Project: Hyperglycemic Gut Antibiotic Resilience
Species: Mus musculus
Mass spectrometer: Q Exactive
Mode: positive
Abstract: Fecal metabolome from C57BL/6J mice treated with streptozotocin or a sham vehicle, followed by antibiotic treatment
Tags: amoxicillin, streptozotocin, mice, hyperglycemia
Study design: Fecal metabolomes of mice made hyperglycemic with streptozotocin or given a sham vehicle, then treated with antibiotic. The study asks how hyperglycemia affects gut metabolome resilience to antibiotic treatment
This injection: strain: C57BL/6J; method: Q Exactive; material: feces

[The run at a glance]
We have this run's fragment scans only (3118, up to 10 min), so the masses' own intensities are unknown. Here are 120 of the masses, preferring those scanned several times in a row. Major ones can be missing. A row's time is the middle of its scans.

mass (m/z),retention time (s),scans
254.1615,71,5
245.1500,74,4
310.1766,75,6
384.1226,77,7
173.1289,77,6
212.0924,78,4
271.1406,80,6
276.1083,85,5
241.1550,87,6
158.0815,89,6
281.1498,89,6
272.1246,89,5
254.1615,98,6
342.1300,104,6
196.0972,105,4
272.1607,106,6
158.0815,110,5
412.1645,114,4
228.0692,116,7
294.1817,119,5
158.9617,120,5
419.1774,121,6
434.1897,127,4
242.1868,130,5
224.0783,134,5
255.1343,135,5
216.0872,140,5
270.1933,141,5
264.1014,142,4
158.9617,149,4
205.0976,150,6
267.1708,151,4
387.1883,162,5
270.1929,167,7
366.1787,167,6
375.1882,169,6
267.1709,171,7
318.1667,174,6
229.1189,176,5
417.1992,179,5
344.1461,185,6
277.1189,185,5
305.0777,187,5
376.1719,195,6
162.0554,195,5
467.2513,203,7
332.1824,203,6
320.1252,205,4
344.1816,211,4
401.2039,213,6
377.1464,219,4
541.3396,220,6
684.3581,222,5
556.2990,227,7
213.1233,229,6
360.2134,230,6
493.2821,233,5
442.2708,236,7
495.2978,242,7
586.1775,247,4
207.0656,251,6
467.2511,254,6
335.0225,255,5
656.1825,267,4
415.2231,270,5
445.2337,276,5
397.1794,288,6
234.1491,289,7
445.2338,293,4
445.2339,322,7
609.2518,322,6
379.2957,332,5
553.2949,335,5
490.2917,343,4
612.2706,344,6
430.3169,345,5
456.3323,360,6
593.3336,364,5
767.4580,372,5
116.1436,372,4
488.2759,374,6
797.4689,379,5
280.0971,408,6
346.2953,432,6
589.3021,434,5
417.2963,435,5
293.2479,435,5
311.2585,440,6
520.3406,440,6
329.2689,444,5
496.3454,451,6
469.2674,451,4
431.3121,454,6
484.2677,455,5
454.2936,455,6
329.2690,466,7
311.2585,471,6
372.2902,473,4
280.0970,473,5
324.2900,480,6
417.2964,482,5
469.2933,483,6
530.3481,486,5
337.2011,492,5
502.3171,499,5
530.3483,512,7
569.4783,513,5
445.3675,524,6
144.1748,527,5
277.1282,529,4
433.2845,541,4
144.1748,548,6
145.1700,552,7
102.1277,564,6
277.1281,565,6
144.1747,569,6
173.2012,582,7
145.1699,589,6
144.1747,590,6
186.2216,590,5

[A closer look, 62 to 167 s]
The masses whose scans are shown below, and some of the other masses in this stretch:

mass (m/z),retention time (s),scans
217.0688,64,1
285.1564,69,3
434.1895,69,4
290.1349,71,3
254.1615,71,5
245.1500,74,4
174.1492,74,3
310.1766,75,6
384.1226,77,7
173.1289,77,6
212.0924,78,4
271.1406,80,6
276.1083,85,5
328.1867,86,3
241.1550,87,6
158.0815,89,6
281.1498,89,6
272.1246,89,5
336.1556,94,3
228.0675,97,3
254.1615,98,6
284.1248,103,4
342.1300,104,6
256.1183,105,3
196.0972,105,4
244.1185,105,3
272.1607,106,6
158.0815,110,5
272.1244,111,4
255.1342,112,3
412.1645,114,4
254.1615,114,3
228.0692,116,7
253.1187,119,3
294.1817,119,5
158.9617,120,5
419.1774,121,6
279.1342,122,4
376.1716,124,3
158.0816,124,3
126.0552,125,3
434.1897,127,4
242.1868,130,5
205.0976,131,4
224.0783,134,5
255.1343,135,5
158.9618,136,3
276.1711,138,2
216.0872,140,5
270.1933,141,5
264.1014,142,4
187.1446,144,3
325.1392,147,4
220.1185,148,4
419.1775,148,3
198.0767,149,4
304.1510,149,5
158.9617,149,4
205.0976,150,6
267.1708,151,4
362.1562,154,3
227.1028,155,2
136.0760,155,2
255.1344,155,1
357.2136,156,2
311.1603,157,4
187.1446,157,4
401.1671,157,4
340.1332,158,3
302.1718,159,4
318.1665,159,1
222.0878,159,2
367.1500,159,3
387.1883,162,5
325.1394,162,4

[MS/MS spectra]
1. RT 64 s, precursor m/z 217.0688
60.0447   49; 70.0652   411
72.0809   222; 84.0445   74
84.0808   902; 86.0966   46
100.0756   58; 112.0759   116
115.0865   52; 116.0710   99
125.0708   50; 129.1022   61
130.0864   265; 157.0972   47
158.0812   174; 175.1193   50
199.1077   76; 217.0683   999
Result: Low-mass fragments fit 125.0708 C6H9N2O+, 112.0759 C6H10NO+, 84.0445 C4H6NO+, 70.0652 C4H8N+, 60.0447 C2H6NO+. Commonly read as 70.0652 (proline immonium), though other structures fit. No formula scored well. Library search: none.

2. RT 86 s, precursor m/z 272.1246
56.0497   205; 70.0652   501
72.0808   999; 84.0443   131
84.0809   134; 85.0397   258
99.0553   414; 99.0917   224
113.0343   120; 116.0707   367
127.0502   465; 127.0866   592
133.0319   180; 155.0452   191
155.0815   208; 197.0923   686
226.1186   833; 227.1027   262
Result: Fragments: 226.1186 C10H16N3O3+, 72.0808 C4H10N+. Ion formula C11H18N3O5+; adduct and structure open.

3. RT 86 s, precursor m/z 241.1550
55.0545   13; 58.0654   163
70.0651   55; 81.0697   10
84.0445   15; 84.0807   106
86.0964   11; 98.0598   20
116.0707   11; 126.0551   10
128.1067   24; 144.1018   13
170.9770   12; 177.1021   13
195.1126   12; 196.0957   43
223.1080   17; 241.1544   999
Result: Assigned product ions: 128.1067 C7H14NO+, 84.0807 C5H10N+, 70.0651 C4H8N+, 58.0654 C3H8N+. Ion formula probably C12H21N2O3+.
Possible structures (probability):
N,N-dimethyl-prolyl-proline, C[N+]1(C)CCCC1C(=O)N1CCCC1C(=O)O as [M]+, p=0.21
CN1CCCC(C(=O)N2CCCC2C(=O)O)C1 as [M+H]+, p=0.06
other, p=0.73

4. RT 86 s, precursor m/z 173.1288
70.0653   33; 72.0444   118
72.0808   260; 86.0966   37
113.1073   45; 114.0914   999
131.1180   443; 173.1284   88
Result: C8H16N2O2, seen as [M+H]+. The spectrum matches N-(4-acetamidobutyl)acetamide, CC(=O)NCCCCNC(C)=O (MSI level 2).

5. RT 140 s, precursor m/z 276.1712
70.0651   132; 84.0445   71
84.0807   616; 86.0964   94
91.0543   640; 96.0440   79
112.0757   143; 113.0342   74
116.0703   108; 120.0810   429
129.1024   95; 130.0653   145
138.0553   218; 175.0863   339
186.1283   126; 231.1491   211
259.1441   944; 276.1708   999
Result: Peaks explained: 259.1441 C15H19N2O2+, 175.0863 C10H11N2O+, 138.0553 C7H8NO2+, 120.0810 C8H10N+, 91.0543 C7H7+, 84.0807 C5H10N+. Likely formula C15H21N3O2 ([M+H]+, ion C15H22N3O2+). Class: Carboxylic acids and derivatives.
Possible structures for C15H21N3O2 [M+H]+ (probability):
3-(4-aminobutyl)-6-benzylpiperazine-2,5-dione, NCCCCC1NC(=O)C(Cc2ccccc2)NC1=O, p=0.17
CC(C)(N)CC1NC(=O)C(Cc2ccccc2)NC1=O (in silico), p=0.05
other, p=0.78

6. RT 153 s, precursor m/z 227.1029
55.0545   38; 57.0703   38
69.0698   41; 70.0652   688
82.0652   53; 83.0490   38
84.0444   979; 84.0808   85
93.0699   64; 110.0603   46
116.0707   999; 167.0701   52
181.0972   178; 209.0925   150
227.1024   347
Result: Assigned product ions: 116.0707 C5H10NO2+, 84.0444 C4H6NO+. Putatively PyroGlu-Pro (C10H14N2O4, [M+H]+): O=C1CCC(C(=O)N2CCCC2C(=O)O)N1

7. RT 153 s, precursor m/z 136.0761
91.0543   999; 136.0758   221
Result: Ion formula C8H10NO+; adduct and structure open.

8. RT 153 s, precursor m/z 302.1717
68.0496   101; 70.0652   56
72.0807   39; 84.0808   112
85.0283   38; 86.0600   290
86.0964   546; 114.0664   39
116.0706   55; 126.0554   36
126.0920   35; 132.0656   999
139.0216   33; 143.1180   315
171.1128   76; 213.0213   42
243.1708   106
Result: Fragments: 143.1180 C7H15N2O+, 132.0656 C5H10NO3+, 86.0964 C5H12N+, 86.0600 C4H8NO+. Likely formula C13H23N3O5 ([M+H]+, ion C13H24N3O5+).
Possible structures for C13H23N3O5 [M+H]+ (probability):
CC(C)CC(NC(=O)CN)C(=O)N1CC(O)CC1C(=O)O, p=0.27
CCC(C)C(NC(=O)CN)C(=O)N1CC(O)CC1C(=O)O (in silico), p=0.06
other, p=0.67

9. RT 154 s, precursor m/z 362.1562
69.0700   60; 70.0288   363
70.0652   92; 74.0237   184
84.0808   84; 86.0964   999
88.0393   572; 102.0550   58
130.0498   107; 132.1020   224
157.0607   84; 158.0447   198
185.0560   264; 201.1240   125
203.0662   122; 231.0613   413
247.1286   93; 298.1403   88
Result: Assigned ions: 231.0613 C8H11N2O6+, 88.0393 C3H6NO2+, 86.0964 C5H12N+. Likely formula C14H23N3O8 ([M+H]+, ion C14H24N3O8+). Class: Peptidomimetics.
Possible structures for C14H23N3O8 [M+H]+ (probability):
Asp-Asp-Ile, CCC(C)C(NC(=O)C(CC(=O)O)NC(=O)C(N)CC(=O)O)C(=O)O, p=0.12
Asp-Asp-Leu, CC(C)CC(NC(=O)C(CC(=O)O)NC(=O)C(N)CC(=O)O)C(=O)O, p=0.11
other, p=0.77

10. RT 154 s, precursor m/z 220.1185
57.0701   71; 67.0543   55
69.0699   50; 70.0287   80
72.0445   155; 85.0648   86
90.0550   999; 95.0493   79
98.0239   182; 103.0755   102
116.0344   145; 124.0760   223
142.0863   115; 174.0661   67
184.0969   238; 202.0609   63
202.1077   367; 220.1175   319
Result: Fragment formulas: 202.1077 C9H16NO4+, 184.0969 C9H14NO3+, 90.0550 C3H8NO2+. [M+H]+ of pantothenic acid (C9H17NO5); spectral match. CC(C)(CO)C(O)C(=O)NCCC(=O)O. (Organic oxygen compounds > Organooxygen compounds)

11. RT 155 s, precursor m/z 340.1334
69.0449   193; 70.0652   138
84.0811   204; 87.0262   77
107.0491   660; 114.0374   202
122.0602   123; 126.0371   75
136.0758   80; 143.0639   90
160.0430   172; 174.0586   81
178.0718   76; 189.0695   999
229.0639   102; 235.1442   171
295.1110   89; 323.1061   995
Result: Peaks explained: 323.1061 C15H19N2O4S+, 189.0695 C7H13N2O2S+, 107.0491 C7H7O+. Ion formula C15H22N3O4S+; adduct and structure open. Class: Carboxylic acids and derivatives.

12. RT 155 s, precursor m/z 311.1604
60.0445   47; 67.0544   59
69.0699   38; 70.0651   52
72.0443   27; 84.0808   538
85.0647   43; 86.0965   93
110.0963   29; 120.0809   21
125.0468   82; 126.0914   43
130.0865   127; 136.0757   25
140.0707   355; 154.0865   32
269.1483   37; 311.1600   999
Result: Fragment formulas: 140.0707 C7H10NO2+, 130.0865 C6H12NO2+, 86.0965 C5H12N+, 84.0808 C5H10N+, 70.0651 C4H8N+, 67.0544 C5H7+. Likely formula C15H22N2O5 ([M+H]+, ion C15H23N2O5+). Class: Carboxylic acids and derivatives.
Possible structures for C15H22N2O5 [M+H]+ (probability):
COc1cn(CCCCC(NC(C)=O)C(=O)O)c(C)cc1=O (in silico), p=0.07
CCc1c(O)c(=O)ccn1CCCCC(NC(C)=O)C(=O)O (in silico), p=0.03
other, p=0.90

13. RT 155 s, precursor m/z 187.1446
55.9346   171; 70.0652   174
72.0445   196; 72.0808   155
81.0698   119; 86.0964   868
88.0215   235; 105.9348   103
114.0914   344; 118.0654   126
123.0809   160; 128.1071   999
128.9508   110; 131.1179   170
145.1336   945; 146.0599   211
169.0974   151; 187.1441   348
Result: Assigned ions: 145.1336 C7H17N2O+, 128.1071 C7H14NO+, 86.0964 C5H12N+. Likely formula C9H18N2O2 ([M+H]+, ion C9H19N2O2+). Class: Carboxylic acids and derivatives.
Possible structures for C9H18N2O2 [M+H]+ (probability):
N-(5-acetamidopentyl)acetamide, CC(=O)NCCCCCNC(C)=O, p=0.23
other, p=0.77

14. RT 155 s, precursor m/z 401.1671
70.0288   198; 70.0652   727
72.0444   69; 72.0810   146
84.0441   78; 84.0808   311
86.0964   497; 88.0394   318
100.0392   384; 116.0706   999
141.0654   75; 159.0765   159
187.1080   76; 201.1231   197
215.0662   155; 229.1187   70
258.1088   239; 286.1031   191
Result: Fragments: 116.0706 C5H10NO2+, 100.0392 C4H6NO2+, 88.0394 C3H6NO2+, 86.0964 C5H12N+, 84.0808 C5H10N+, 70.0652 C4H8N+. Likely formula C16H24N4O8 ([M+H]+, ion C16H25N4O8+). Class: Polypeptides.
Possible structures for C16H24N4O8 [M+H]+ (probability):
CC(=O)NCC(=O)NC(CC(=O)O)C(=O)NC(C)C(=O)N1CCCC1C(=O)O (in silico), p=0.17
other, p=0.83

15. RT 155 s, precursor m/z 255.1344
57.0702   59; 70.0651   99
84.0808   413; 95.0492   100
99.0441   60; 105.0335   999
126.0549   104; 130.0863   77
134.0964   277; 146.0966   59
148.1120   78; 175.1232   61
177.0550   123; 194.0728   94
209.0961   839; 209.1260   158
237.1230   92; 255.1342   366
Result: Assigned ions: 134.0964 C9H12N+, 105.0335 C7H5O+, 84.0808 C5H10N+. Likely formula C12H18N2O4 ([M+H]+, ion C12H19N2O4+).

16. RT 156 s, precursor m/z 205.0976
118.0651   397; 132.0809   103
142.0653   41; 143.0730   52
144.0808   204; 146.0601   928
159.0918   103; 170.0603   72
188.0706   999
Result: Losses: H3N (ammonia) to 188.0706. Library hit: Tryptophan; C11H12N2O2; [M+H]+; NC(Cc1c[nH]c2ccccc12)C(=O)O. Belongs to Indoles and derivatives.

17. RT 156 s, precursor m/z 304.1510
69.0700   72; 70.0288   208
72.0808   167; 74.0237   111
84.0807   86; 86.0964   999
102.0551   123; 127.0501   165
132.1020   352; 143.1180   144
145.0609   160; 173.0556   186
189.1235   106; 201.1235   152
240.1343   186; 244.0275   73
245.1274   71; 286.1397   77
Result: Assigned product ions: 240.1343 C11H18N3O3+, 173.0556 C6H9N2O4+, 132.1020 C6H14NO2+, 86.0964 C5H12N+, 72.0808 C4H10N+, 70.0288 C3H4NO+. Likely formula C12H21N3O6 ([M+H]+, ion C12H22N3O6+).

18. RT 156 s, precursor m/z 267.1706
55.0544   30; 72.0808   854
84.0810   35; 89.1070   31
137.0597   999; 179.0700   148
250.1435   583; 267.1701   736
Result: Assigned product ions: 250.1435 C14H20NO3+, 179.0700 C10H11O3+, 137.0597 C8H9O2+, 72.0808 C4H10N+. Ion formula C14H23N2O3+; adduct and structure open. Class: Phenols.

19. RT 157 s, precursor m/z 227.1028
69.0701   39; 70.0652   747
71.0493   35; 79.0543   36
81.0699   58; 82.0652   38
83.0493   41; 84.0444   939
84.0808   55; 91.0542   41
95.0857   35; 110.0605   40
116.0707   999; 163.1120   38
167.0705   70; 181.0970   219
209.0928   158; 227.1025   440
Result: Marker ions: 70.0652 pyrrolinium (proline/pyrrolidine immonium). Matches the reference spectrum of PyroGlu-Pro. Formula C10H14N2O4, ion [M+H]+, structure O=C1CCC(C(=O)N2CCCC2C(=O)O)N1.

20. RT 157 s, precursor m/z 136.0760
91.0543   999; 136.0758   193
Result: Ion formula C8H10NO+; adduct and structure open. Class: Benzene and substituted derivatives.

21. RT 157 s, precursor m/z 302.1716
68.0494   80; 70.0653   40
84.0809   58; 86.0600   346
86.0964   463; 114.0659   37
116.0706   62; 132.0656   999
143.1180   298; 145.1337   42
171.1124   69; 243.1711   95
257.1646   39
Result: Assigned product ions: 132.0656 C5H10NO3+, 86.0964 C5H12N+, 86.0600 C4H8NO+. Likely formula C13H23N3O5 ([M+H]+, ion C13H24N3O5+). Class: Carboxylic acids and derivatives.
Possible structures for C13H23N3O5 [M+H]+ (probability):
CC(C)CC(NC(=O)CN)C(=O)N1CC(O)CC1C(=O)O, p=0.27
CCC(C)C(NC(=O)CN)C(=O)N1CC(O)CC1C(=O)O (in silico), p=0.06
other, p=0.67

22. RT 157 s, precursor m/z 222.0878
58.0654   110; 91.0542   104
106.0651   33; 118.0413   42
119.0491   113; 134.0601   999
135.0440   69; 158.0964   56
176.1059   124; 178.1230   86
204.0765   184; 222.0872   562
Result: Peaks explained: 204.0765 C10H10N3O2+, 135.0440 C8H7O2+, 134.0601 C8H8NO+, 119.0491 C8H7O+, 91.0542 C7H7+, 58.0654 C3H8N+. Likely formula C10H11N3O3 ([M+H]+, ion C10H12N3O3+).

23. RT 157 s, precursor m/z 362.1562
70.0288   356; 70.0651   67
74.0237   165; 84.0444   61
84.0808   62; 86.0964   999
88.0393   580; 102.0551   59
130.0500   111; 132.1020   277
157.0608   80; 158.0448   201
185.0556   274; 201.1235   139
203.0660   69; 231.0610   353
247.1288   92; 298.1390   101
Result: Assigned product ions: 88.0393 C3H6NO2+, 86.0964 C5H12N+, 70.0288 C3H4NO+. Likely formula C14H23N3O8 ([M+H]+, ion C14H24N3O8+).
Possible structures for C14H23N3O8 [M+H]+ (probability):
Asp-Asp-Ile, CCC(C)C(NC(=O)C(CC(=O)O)NC(=O)C(N)CC(=O)O)C(=O)O, p=0.12
Asp-Asp-Leu, CC(C)CC(NC(=O)C(CC(=O)O)NC(=O)C(N)CC(=O)O)C(=O)O, p=0.11
other, p=0.77

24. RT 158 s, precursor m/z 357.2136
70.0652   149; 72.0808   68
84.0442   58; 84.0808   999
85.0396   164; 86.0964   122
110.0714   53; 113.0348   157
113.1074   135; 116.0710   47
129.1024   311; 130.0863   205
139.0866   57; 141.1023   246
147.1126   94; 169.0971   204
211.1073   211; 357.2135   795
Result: Assigned product ions: 211.1073 C10H15N2O3+, 169.0971 C8H13N2O2+, 141.1023 C7H13N2O+, 130.0863 C6H12NO2+, 129.1024 C6H13N2O+, 84.0808 C5H10N+. Likely formula C16H28N4O5 ([M+H]+, ion C16H29N4O5+).
Possible structures for C16H28N4O5 [M+H]+ (probability):
PyroGlu-Val-Lys, CC(C)C(NC(=O)C1CCC(=O)N1)C(=O)NC(CCCCN)C(=O)O, p=0.26
other, p=0.74

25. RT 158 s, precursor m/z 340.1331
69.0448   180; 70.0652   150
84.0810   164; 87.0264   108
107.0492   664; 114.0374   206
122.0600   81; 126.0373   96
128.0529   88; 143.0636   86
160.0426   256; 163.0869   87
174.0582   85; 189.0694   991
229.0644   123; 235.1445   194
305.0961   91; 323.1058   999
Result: Assigned product ions: 323.1058 C15H19N2O4S+, 235.1445 C13H19N2O2+, 189.0694 C7H13N2O2S+, 160.0426 C6H10NO2S+, 114.0374 C5H8NS+, 107.0492 C7H7O+. Ion formula C15H22N3O4S+; adduct and structure open. Class: Carboxylic acids and derivatives.

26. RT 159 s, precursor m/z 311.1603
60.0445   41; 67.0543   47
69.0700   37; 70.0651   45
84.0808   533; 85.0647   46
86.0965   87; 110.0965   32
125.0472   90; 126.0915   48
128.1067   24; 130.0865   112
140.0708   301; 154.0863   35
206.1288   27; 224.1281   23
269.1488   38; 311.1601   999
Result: Assigned ions: 140.0708 C7H10NO2+, 130.0865 C6H12NO2+, 86.0965 C5H12N+, 84.0808 C5H10N+. Likely formula C15H22N2O5 ([M+H]+, ion C15H23N2O5+). Class: Carboxylic acids and derivatives.
Possible structures for C15H22N2O5 [M+H]+ (probability):
COc1cn(CCCCC(NC(C)=O)C(=O)O)c(C)cc1=O (in silico), p=0.07
CCc1c(O)c(=O)ccn1CCCCC(NC(C)=O)C(=O)O (in silico), p=0.03
other, p=0.90

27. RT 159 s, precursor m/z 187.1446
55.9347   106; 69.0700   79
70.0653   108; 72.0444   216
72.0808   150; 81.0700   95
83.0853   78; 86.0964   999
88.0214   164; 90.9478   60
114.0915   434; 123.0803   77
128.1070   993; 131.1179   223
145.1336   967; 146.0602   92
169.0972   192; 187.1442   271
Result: Assigned ions: 128.1070 C7H14NO+, 86.0964 C5H12N+. Level 3: C9H18N2O2 | [M+H]+ | N-(5-acetamidopentyl)acetamide or isomer | CC(=O)NCCCCCNC(C)=O

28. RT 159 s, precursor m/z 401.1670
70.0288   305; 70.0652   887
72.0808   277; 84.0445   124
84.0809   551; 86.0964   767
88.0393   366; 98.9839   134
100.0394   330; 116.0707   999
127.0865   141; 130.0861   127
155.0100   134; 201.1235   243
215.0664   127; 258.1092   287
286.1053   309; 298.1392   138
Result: Fragment formulas: 116.0707 C5H10NO2+, 100.0394 C4H6NO2+, 88.0393 C3H6NO2+, 86.0964 C5H12N+, 84.0809 C5H10N+, 70.0652 C4H8N+. Likely formula C16H24N4O8 ([M+H]+, ion C16H25N4O8+). Class: Polypeptides.
Possible structures for C16H24N4O8 [M+H]+ (probability):
CC(=O)NCC(=O)NC(CC(=O)O)C(=O)NC(C)C(=O)N1CCCC1C(=O)O (in silico), p=0.17
other, p=0.83

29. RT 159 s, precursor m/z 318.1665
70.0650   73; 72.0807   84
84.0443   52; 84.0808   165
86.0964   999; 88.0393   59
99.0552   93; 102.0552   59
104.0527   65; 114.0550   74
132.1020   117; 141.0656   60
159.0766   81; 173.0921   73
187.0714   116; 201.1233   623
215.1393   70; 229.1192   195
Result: Fragment formulas: 229.1192 C10H17N2O4+, 201.1233 C9H17N2O3+, 86.0964 C5H12N+, 84.0808 C5H10N+. Likely formula C13H23N3O6 ([M+H]+, ion C13H24N3O6+).

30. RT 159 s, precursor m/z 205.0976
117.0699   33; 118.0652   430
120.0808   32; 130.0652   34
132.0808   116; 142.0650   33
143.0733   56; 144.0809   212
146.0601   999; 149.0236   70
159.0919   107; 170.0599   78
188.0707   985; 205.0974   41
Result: The precursor loses H3N (ammonia) to 188.0707. [M+H]+, C11H12N2O2, NC(Cc1c[nH]c2ccccc12)C(=O)O, Tryptophan [level 2]

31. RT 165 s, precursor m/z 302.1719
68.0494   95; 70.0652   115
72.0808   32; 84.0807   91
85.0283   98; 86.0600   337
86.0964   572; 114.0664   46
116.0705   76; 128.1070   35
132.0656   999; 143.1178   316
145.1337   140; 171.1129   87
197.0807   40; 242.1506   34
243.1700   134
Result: Assigned product ions: 132.0656 C5H10NO3+, 86.0964 C5H12N+. Likely formula C13H23N3O5 ([M+H]+, ion C13H24N3O5+). Class: Carboxylic acids and derivatives.
Possible structures for C13H23N3O5 [M+H]+ (probability):
CC(C)CC(NC(=O)CN)C(=O)N1CC(O)CC1C(=O)O, p=0.27
CCC(C)C(NC(=O)CN)C(=O)N1CC(O)CC1C(=O)O (in silico), p=0.06
other, p=0.67

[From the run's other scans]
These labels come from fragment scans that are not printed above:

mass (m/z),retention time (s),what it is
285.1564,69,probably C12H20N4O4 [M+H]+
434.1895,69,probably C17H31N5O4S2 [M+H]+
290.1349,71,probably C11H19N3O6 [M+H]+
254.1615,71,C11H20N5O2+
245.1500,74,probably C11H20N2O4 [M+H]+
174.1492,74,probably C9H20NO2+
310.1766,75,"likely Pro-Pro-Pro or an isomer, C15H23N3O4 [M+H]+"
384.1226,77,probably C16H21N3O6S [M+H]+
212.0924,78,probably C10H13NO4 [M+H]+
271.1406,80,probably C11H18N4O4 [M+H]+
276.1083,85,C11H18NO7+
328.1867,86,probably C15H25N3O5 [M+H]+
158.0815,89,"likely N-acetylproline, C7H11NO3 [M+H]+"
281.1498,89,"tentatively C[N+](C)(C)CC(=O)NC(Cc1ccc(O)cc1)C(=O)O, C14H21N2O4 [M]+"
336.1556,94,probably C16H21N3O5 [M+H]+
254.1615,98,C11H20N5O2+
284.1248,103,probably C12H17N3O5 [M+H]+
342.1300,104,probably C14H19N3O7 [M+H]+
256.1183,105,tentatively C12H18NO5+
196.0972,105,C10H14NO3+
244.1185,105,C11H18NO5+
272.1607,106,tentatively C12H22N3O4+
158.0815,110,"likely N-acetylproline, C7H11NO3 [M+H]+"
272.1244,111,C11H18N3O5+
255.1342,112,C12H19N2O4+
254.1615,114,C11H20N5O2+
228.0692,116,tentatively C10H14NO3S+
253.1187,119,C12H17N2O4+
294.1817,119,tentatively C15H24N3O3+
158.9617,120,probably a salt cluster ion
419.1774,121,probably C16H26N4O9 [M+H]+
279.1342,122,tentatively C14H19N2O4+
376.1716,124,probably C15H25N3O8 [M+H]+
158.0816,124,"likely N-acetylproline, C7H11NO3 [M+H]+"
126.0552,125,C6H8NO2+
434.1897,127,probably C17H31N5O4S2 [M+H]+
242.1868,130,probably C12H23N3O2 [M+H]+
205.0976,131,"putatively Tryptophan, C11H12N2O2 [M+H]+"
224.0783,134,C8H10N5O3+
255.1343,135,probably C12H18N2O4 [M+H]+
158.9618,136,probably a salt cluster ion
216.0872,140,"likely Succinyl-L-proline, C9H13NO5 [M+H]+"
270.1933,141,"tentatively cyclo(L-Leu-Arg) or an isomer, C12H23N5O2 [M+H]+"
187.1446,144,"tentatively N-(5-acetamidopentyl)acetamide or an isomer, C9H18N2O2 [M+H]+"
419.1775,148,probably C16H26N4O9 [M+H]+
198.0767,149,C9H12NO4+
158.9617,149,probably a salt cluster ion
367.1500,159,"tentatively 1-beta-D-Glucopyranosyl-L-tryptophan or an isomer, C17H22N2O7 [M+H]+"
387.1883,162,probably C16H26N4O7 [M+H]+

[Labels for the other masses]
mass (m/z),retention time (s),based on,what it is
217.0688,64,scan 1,unassigned
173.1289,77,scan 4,"putatively N-(4-acetamidobutyl)acetamide, C8H16N2O2 [M+H]+"
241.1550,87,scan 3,tentatively C12H21N2O3+
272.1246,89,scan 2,C11H18N3O5+
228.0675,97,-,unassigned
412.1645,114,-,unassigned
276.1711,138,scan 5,probably C15H21N3O2 [M+H]+
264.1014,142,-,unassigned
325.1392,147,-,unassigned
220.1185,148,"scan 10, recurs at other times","putatively pantothenic acid, C9H17NO5 [M+H]+ (perhaps background, or a peak's tail)"
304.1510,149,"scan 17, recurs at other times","probably C12H21N3O6 [M+H]+ (perhaps background, or a peak's tail)"
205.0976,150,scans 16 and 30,"putatively Tryptophan, C11H12N2O2 [M+H]+"
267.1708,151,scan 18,C14H23N2O3+
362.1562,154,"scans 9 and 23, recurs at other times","probably C14H23N3O8 [M+H]+ (perhaps background, or a peak's tail)"
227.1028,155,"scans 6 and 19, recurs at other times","putatively PyroGlu-Pro, C10H14N2O4 [M+H]+ (perhaps background, or a peak's tail)"
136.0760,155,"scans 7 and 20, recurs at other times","C8H10NO+ (perhaps background, or a peak's tail)"
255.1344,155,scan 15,probably C12H18N2O4 [M+H]+
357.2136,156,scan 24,probably C16H28N4O5 [M+H]+
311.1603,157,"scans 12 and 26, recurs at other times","probably C15H22N2O5 [M+H]+ (perhaps background, or a peak's tail)"
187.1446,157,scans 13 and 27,"tentatively N-(5-acetamidopentyl)acetamide or an isomer, C9H18N2O2 [M+H]+"
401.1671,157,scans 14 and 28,probably C16H24N4O8 [M+H]+
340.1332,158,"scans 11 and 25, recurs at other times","C15H22N3O4S+ (perhaps background, or a peak's tail)"
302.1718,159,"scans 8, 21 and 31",probably C13H23N3O5 [M+H]+
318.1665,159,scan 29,probably C13H23N3O6 [M+H]+
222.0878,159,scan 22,probably C10H11N3O3 [M+H]+
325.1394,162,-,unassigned